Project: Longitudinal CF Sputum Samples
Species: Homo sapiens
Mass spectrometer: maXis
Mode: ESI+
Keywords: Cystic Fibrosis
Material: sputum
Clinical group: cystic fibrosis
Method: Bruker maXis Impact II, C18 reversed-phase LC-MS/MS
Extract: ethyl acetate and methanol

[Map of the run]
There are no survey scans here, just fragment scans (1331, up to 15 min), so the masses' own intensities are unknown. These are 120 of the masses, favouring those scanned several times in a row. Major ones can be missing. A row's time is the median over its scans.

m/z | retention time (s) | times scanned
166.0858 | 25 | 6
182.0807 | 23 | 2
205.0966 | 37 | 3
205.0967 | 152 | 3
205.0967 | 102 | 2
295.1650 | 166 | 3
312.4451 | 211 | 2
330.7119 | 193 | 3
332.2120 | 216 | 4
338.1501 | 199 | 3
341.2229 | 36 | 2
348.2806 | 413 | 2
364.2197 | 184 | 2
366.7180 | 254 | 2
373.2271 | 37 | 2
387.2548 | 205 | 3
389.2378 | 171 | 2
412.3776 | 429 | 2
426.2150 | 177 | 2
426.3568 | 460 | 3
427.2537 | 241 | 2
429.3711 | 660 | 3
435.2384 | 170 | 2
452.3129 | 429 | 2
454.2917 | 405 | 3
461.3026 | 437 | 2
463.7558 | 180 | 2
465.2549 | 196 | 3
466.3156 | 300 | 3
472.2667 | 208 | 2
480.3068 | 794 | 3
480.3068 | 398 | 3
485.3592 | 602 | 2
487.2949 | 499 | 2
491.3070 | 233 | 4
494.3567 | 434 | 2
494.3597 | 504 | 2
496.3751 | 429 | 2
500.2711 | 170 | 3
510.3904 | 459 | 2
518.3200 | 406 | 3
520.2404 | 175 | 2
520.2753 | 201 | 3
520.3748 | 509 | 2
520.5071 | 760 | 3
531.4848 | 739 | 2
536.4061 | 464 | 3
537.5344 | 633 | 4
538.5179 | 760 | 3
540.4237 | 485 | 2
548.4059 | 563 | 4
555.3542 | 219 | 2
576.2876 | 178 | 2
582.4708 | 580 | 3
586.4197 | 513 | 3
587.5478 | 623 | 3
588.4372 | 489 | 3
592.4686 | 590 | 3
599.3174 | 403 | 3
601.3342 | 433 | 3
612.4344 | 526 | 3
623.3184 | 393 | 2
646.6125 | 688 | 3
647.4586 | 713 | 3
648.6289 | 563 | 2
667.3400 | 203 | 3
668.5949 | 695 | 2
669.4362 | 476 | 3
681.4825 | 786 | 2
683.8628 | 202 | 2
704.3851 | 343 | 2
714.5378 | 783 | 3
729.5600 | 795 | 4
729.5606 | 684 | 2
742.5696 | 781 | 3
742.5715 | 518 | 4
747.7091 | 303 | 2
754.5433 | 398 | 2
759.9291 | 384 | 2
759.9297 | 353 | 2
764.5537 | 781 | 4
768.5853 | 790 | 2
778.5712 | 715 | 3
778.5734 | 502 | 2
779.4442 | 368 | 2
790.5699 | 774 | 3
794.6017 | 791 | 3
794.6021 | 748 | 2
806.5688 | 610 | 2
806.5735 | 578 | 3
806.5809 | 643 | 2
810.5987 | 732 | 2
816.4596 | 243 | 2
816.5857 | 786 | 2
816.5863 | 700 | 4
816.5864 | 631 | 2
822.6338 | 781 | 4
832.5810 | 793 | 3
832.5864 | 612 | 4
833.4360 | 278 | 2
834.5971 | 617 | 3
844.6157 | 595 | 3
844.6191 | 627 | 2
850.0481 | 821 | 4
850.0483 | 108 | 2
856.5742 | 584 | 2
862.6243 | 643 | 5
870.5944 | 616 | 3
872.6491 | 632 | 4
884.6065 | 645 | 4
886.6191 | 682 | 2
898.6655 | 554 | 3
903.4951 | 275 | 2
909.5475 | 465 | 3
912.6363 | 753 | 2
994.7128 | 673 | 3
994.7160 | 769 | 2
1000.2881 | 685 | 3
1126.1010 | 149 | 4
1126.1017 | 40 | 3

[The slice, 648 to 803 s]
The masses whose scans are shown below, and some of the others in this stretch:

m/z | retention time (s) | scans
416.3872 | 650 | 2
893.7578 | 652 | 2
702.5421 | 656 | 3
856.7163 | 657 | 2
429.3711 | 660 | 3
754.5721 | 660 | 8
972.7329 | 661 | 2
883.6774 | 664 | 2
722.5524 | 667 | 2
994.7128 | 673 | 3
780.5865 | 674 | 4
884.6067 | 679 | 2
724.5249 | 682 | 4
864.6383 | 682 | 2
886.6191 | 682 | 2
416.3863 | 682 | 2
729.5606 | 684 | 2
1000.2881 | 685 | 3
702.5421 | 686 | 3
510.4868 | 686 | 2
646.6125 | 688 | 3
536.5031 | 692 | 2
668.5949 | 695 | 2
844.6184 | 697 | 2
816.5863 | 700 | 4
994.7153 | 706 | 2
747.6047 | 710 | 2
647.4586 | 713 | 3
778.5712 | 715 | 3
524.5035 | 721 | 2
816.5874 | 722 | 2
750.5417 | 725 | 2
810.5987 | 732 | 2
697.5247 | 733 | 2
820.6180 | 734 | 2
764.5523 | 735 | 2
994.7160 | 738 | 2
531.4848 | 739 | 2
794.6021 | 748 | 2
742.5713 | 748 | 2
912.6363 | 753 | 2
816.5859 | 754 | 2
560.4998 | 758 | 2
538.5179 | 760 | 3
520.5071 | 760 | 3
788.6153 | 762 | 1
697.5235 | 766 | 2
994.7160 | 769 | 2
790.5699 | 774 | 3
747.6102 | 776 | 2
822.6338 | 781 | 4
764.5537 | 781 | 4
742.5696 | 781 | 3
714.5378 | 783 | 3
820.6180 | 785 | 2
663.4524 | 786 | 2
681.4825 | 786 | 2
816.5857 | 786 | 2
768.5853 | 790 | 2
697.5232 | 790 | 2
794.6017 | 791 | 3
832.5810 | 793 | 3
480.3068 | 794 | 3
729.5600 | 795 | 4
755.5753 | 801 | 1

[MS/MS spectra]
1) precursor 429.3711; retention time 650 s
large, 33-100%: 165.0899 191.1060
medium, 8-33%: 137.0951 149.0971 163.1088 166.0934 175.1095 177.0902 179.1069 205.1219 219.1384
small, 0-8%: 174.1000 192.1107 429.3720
C29H49O2+; most likely C29H48O2 as [M+H]+. No structure assigned. Estimated probability 0.71.
Peak assignments:
m/z 137.0951 C9H13O+
m/z 165.0899 C10H13O2+
m/z 177.0902 C11H13O2+
m/z 179.1069 C11H15O2+
m/z 191.1060 C12H15O2+
m/z 205.1219 C13H17O2+
m/z 429.3720 C29H49O2+ precursor

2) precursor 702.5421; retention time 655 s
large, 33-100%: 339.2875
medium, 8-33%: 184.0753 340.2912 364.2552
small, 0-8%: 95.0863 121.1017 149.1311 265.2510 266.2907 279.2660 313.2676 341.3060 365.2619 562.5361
The ion is C39H77NO7P+. A better scan would help confirm this. Estimated probability 0.94.
Peak assignments:
m/z 184.0753 C12H10NO+
m/z 265.2510 C18H33O+
m/z 339.2875 C21H39O3+

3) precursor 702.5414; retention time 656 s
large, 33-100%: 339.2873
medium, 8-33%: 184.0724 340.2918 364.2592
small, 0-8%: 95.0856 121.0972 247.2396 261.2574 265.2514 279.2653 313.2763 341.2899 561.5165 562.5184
The ion is C39H77NO7P+. Estimated probability 1.00.
Peak assignments:
m/z 95.0856 C7H11+
m/z 184.0724 C5H15NO4P+
m/z 261.2574 C19H33+
m/z 339.2873 C21H39O3+
m/z 364.2592 C18H39NO4P+

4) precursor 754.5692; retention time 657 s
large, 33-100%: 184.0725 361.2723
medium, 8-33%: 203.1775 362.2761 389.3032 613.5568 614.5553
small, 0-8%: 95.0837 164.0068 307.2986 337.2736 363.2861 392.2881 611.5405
The ion is C43H81NO7P+. Estimated probability 0.92. Class: Glycerophospholipids.
Peak assignments:
m/z 184.0725 C5H15NO4P+
m/z 307.2986 C21H39O+
m/z 337.2736 C21H37O3+
m/z 361.2723 C23H37O3+
m/z 389.3032 C25H41O3+

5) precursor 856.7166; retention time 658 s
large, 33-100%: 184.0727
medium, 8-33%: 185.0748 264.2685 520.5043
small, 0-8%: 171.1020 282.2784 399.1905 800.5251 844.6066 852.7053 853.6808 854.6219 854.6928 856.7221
Level 3: PC O-42:2 | C50H98NO7P | [M+H]+. Only the total of carbons and double bonds is known.
Peak assignments:
m/z 184.0727 C5H15NO4P+
m/z 264.2685 C18H34N+
m/z 856.7221 C50H99NO7P+ precursor

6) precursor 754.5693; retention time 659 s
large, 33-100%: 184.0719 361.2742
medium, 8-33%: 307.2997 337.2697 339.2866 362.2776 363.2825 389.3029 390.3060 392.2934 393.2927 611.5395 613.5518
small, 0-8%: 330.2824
The ion is C43H81NO7P+. Estimated probability 0.92.
Peak assignments:
m/z 184.0719 C5H15NO4P+
m/z 307.2997 C21H39O+
m/z 389.3029 C25H41O3+
m/z 392.2934 C27H38NO+
m/z 611.5395 C41H71O3+
m/z 613.5518 C41H73O3+

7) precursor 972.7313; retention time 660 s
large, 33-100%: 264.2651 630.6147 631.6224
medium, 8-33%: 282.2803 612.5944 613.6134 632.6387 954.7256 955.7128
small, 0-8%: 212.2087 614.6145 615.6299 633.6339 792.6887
C54H102NO13+; most likely C54H101NO13 as [M+H]+. No structure assigned. A better scan would help confirm this. Estimated probability 0.92.
Peak assignments:
m/z 613.6134 C42H79NO+•
m/z 630.6147 C42H80NO2+
m/z 792.6887 C45H94NO9+

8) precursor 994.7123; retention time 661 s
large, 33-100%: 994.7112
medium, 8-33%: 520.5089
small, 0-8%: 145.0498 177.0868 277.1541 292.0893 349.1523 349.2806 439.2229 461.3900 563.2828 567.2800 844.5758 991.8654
The ion is C54H101NNaO13+. Another ion of the same compound would help confirm this.

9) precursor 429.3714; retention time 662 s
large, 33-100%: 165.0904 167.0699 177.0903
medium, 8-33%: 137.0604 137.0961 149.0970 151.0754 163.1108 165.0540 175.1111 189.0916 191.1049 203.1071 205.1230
The ion is C29H49O2+. A better scan would help confirm this. Estimated probability 0.93.
Peak assignments:
m/z 137.0961 C9H13O+
m/z 151.0754 C9H11O2+
m/z 163.1108 C11H15O+
m/z 165.0904 C10H13O2+
m/z 175.1111 C12H15O+
m/z 177.0903 C11H13O2+
m/z 203.1071 C13H15O2+

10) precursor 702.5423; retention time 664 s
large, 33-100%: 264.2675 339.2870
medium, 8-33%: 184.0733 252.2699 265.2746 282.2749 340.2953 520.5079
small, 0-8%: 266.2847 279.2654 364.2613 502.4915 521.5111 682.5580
The ion is C39H77NO7P+. Estimated probability 0.92. Class: Glycerophospholipids.
Peak assignments:
m/z 184.0733 C5H15NO4P+
m/z 264.2675 C18H34N+
m/z 520.5079 C34H66NO2+

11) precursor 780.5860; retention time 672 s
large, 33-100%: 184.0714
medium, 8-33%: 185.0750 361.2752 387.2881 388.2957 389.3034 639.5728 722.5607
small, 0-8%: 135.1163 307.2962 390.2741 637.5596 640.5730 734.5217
Best ion formula, uncertain: C45H83NO7P+. A better scan would help confirm this.

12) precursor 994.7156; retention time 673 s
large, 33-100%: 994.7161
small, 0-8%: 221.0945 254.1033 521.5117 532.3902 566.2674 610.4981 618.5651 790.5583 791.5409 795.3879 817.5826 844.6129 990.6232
The ion is C54H101NNaO13+. Another ion of the same compound would help confirm this.

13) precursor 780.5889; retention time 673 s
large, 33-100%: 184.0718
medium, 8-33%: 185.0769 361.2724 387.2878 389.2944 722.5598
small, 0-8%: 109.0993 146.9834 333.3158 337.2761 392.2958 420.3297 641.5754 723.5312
Best ion formula, uncertain: C45H83NO7P+. Estimated probability 0.80.
Peak assignments:
m/z 146.9834 C4H4O4P+
m/z 361.2724 C23H37O3+
m/z 387.2878 C25H39O3+
m/z 723.5312 C42H76O7P+ (C3H7N lost)

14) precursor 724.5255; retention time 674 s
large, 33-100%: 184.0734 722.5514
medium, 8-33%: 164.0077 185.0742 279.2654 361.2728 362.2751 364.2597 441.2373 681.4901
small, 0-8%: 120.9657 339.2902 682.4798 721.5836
Best ion formula, uncertain: C41H75NO7P+. A better scan would help confirm this.

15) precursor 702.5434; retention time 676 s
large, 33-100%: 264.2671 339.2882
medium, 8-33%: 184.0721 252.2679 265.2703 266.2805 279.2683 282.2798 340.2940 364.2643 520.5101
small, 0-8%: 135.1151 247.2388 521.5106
Best ion formula, uncertain: C39H77NO7P+. Estimated probability 0.79.
Peak assignments:
m/z 184.0721 C5H15NO4P+
m/z 252.2679 C17H34N+
m/z 264.2671 C18H34N+
m/z 279.2683 C19H35O+
m/z 339.2882 C21H39O3+

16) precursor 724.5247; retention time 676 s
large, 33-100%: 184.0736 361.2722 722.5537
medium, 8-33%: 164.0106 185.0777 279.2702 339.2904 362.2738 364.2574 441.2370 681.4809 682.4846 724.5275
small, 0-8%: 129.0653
Best ion formula, uncertain: C39H76NNaO7P+. Another ion of the same compound would help confirm this. Estimated probability 0.77.
Peak assignments:
m/z 361.2722 C23H37O3+
m/z 441.2370 C21H39NaO6P+
m/z 681.4809 C37H71NaO7P+ (C2H5N lost)
m/z 724.5275 C39H76NNaO7P+ precursor

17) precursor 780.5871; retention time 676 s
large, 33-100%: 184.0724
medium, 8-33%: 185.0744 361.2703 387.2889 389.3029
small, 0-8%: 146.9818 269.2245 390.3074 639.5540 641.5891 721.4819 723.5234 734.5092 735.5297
C45H83NO7P+; most likely C45H82NO7P as [M+H]+. No structure assigned. Estimated probability 0.98. Class: Glycerophospholipids.
Peak assignments:
m/z 184.0724 C5H15NO4P+
m/z 387.2889 C25H39O3+
m/z 389.3029 C25H41O3+
m/z 735.5297 C43H76O7P+ (C2H7N lost)

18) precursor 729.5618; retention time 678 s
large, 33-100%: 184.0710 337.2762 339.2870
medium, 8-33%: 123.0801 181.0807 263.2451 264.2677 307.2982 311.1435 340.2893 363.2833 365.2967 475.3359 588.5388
Best ion formula, uncertain: C41H79NO7P+. The selected precursor is its M+1 isotope peak.

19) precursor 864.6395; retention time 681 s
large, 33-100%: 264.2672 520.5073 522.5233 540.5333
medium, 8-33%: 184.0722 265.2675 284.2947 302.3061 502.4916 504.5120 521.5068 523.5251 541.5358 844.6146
C46H90NO13+; most likely C46H89NO13 as [M+H]+. No structure assigned. Estimated probability 0.97. Class: Sphingolipids.
Peak assignments:
m/z 264.2672 C18H34N+
m/z 284.2947 C18H38NO+
m/z 504.5120 C34H66NO+
m/z 520.5073 C34H66NO2+
m/z 522.5233 C34H68NO2+
m/z 540.5333 C34H70NO3+

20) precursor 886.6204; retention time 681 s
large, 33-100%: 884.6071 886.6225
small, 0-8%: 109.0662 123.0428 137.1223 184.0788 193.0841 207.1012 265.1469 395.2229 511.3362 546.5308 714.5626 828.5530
Comes out with scan 19, and the two masses fit one molecule, C46H89NO13, as [M+H]+ there and [M+Na]+ here. The ion is then C46H89NNaO13+.

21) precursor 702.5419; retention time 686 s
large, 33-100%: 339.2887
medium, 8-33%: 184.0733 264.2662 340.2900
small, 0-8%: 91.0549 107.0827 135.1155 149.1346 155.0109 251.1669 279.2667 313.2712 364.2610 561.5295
The ion is C39H77NO7P+. Estimated probability 1.00.
Peak assignments:
m/z 91.0549 C7H7+
m/z 135.1155 C10H15+
m/z 155.0109 C3H8O5P+
m/z 184.0733 C5H15NO4P+
m/z 279.2667 C19H35O+
m/z 339.2887 C21H39O3+
m/z 364.2610 C18H39NO4P+

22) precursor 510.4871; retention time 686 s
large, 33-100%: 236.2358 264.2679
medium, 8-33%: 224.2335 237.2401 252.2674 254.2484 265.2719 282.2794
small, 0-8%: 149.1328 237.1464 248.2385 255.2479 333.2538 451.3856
Cer 32:1;O2, C32H63NO3, [M+H]+; ceramide by its class-specific fragments.
Peak assignments:
m/z 149.1328 C11H17+
m/z 236.2358 C16H30N+
m/z 252.2674 C17H34N+
m/z 264.2679 C18H34N+

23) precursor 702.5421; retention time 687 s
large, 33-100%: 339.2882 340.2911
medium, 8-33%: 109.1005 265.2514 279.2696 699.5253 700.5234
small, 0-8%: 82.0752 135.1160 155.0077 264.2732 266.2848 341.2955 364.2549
The ion is C39H77NO7P+. Estimated probability 0.99.
Peak assignments:
m/z 109.1005 C8H13+
m/z 135.1160 C10H15+
m/z 265.2514 C18H33O+
m/z 339.2882 C21H39O3+

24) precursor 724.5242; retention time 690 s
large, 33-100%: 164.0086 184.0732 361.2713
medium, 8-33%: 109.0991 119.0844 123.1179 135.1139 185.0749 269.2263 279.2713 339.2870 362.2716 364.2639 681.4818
The ion is C39H76NNaO7P+. Another ion of the same compound would help confirm this. Estimated probability 0.95.
Peak assignments:
m/z 119.0844 C9H11+
m/z 164.0086 C2H8NNaO4P+
m/z 269.2263 C20H29+
m/z 339.2870 C19H40NaO3+
m/z 361.2713 C21H38NaO3+
m/z 681.4818 C37H71NaO7P+ (C2H5N lost)

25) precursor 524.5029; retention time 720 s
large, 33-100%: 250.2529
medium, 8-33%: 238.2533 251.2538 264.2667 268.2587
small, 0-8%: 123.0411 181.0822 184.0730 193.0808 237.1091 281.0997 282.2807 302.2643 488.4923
C33H66NO3+; most likely C33H65NO3 as [M+H]+. No structure assigned. Estimated probability 0.95.
Peak assignments:
m/z 238.2533 C16H32N+
m/z 250.2529 C17H32N+

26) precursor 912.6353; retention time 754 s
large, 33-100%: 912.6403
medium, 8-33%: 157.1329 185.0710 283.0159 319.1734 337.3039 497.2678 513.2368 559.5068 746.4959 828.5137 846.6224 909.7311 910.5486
Best ion formula, uncertain: C48H91NNaO13+. Another ion of the same compound would help confirm this.

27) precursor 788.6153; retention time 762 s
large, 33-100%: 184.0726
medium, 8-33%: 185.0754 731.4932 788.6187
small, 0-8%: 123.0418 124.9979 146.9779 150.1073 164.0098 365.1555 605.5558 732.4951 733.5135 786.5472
C44H87NO8P+; most likely C44H86NO8P as [M+H]+. No structure assigned. Estimated probability 0.96.
Peak assignments:
m/z 184.0726 C5H15NO4P+
m/z 788.6187 C44H87NO8P+ precursor

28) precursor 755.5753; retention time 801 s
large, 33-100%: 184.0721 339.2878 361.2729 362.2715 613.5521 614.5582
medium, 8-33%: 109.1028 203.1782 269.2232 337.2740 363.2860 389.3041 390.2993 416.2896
Losses from the precursor: C2H8NO4P to 614.5582.

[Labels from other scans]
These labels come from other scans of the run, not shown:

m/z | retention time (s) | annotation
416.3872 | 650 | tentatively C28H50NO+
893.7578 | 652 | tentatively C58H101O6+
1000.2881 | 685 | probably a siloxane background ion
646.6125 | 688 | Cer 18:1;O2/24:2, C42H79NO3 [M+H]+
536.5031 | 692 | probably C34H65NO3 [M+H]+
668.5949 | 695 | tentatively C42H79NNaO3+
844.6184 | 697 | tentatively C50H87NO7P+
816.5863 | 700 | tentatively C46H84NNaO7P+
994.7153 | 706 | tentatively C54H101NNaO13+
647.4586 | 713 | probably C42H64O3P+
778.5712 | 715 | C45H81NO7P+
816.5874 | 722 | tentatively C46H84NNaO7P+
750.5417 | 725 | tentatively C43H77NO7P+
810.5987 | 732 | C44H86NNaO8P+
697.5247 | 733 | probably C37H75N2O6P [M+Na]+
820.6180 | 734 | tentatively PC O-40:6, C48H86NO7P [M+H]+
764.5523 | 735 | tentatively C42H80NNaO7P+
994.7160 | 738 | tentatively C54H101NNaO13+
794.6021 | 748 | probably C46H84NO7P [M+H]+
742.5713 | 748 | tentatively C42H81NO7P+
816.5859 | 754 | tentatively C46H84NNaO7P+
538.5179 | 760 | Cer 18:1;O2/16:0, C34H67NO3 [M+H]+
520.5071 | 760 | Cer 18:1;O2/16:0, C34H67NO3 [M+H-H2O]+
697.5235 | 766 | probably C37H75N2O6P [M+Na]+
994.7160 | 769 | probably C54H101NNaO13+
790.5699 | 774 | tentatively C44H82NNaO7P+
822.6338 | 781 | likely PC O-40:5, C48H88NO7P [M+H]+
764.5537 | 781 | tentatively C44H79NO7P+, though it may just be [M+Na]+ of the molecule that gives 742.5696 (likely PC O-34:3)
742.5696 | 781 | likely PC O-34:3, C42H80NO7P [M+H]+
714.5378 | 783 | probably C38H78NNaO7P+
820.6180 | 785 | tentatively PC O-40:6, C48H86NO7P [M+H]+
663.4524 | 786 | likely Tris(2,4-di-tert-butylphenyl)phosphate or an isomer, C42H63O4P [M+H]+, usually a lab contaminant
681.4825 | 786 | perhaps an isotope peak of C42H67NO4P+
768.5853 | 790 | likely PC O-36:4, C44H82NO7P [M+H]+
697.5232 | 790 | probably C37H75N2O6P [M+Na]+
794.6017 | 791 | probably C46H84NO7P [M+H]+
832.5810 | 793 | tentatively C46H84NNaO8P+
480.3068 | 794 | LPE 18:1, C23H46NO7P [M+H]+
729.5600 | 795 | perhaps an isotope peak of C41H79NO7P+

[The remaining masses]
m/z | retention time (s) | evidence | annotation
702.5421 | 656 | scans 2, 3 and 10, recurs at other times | probably C39H77NO7P+ (perhaps background, or a peak's tail)
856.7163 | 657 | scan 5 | PC O-42:2, C50H98NO7P [M+H]+
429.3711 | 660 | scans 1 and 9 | probably C29H48O2 [M+H]+
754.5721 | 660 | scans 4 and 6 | C43H81NO7P+
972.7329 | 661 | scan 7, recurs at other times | probably C54H101NO13 [M+H]+ (perhaps background, or a peak's tail)
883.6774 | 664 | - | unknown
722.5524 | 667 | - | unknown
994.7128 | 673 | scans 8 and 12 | probably C54H101NNaO13+
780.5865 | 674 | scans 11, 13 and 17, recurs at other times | probably C45H82NO7P [M+H]+ (perhaps background, or a peak's tail)
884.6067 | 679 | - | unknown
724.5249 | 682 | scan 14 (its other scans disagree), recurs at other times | tentatively C41H75NO7P+ (perhaps background, or a peak's tail)
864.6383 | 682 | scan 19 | probably C46H89NO13 [M+H]+
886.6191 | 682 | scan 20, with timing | probably [M+Na]+ of the molecule that gives 864.6383 (C46H89NO13)
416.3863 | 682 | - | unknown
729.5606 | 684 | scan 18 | perhaps an isotope peak of C41H79NO7P+
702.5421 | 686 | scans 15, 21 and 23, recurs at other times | tentatively C39H77NO7P+ (perhaps background, or a peak's tail)
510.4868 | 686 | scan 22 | Cer 32:1;O2, C32H63NO3 [M+H]+
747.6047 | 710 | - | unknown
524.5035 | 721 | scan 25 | probably C33H65NO3 [M+H]+
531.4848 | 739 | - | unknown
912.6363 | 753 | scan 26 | tentatively C48H91NNaO13+
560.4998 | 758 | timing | probably [M+Na]+ of the molecule that gives 538.5179 (Cer 18:1;O2/16:0)
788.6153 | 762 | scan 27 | probably C44H86NO8P [M+H]+
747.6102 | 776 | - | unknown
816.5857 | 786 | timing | probably [M+Na]+ of the molecule that gives 794.6017 (C46H84NO7P)
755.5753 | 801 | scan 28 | unknown

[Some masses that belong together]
- At 682 s, 2 masses probably come from one molecule, C46H89NO13: 864.6383 [M+H]+ and 886.6191 [M+Na]+.
- At 760 s, 2 masses probably come from one molecule, Cer 18:1;O2/16:0 (C34H67NO3): 538.5179 [M+H]+ and 560.4998 [M+Na]+.
- At 791 s, 2 masses probably come from one molecule, C46H84NO7P: 794.6017 [M+H]+ and 816.5857 [M+Na]+.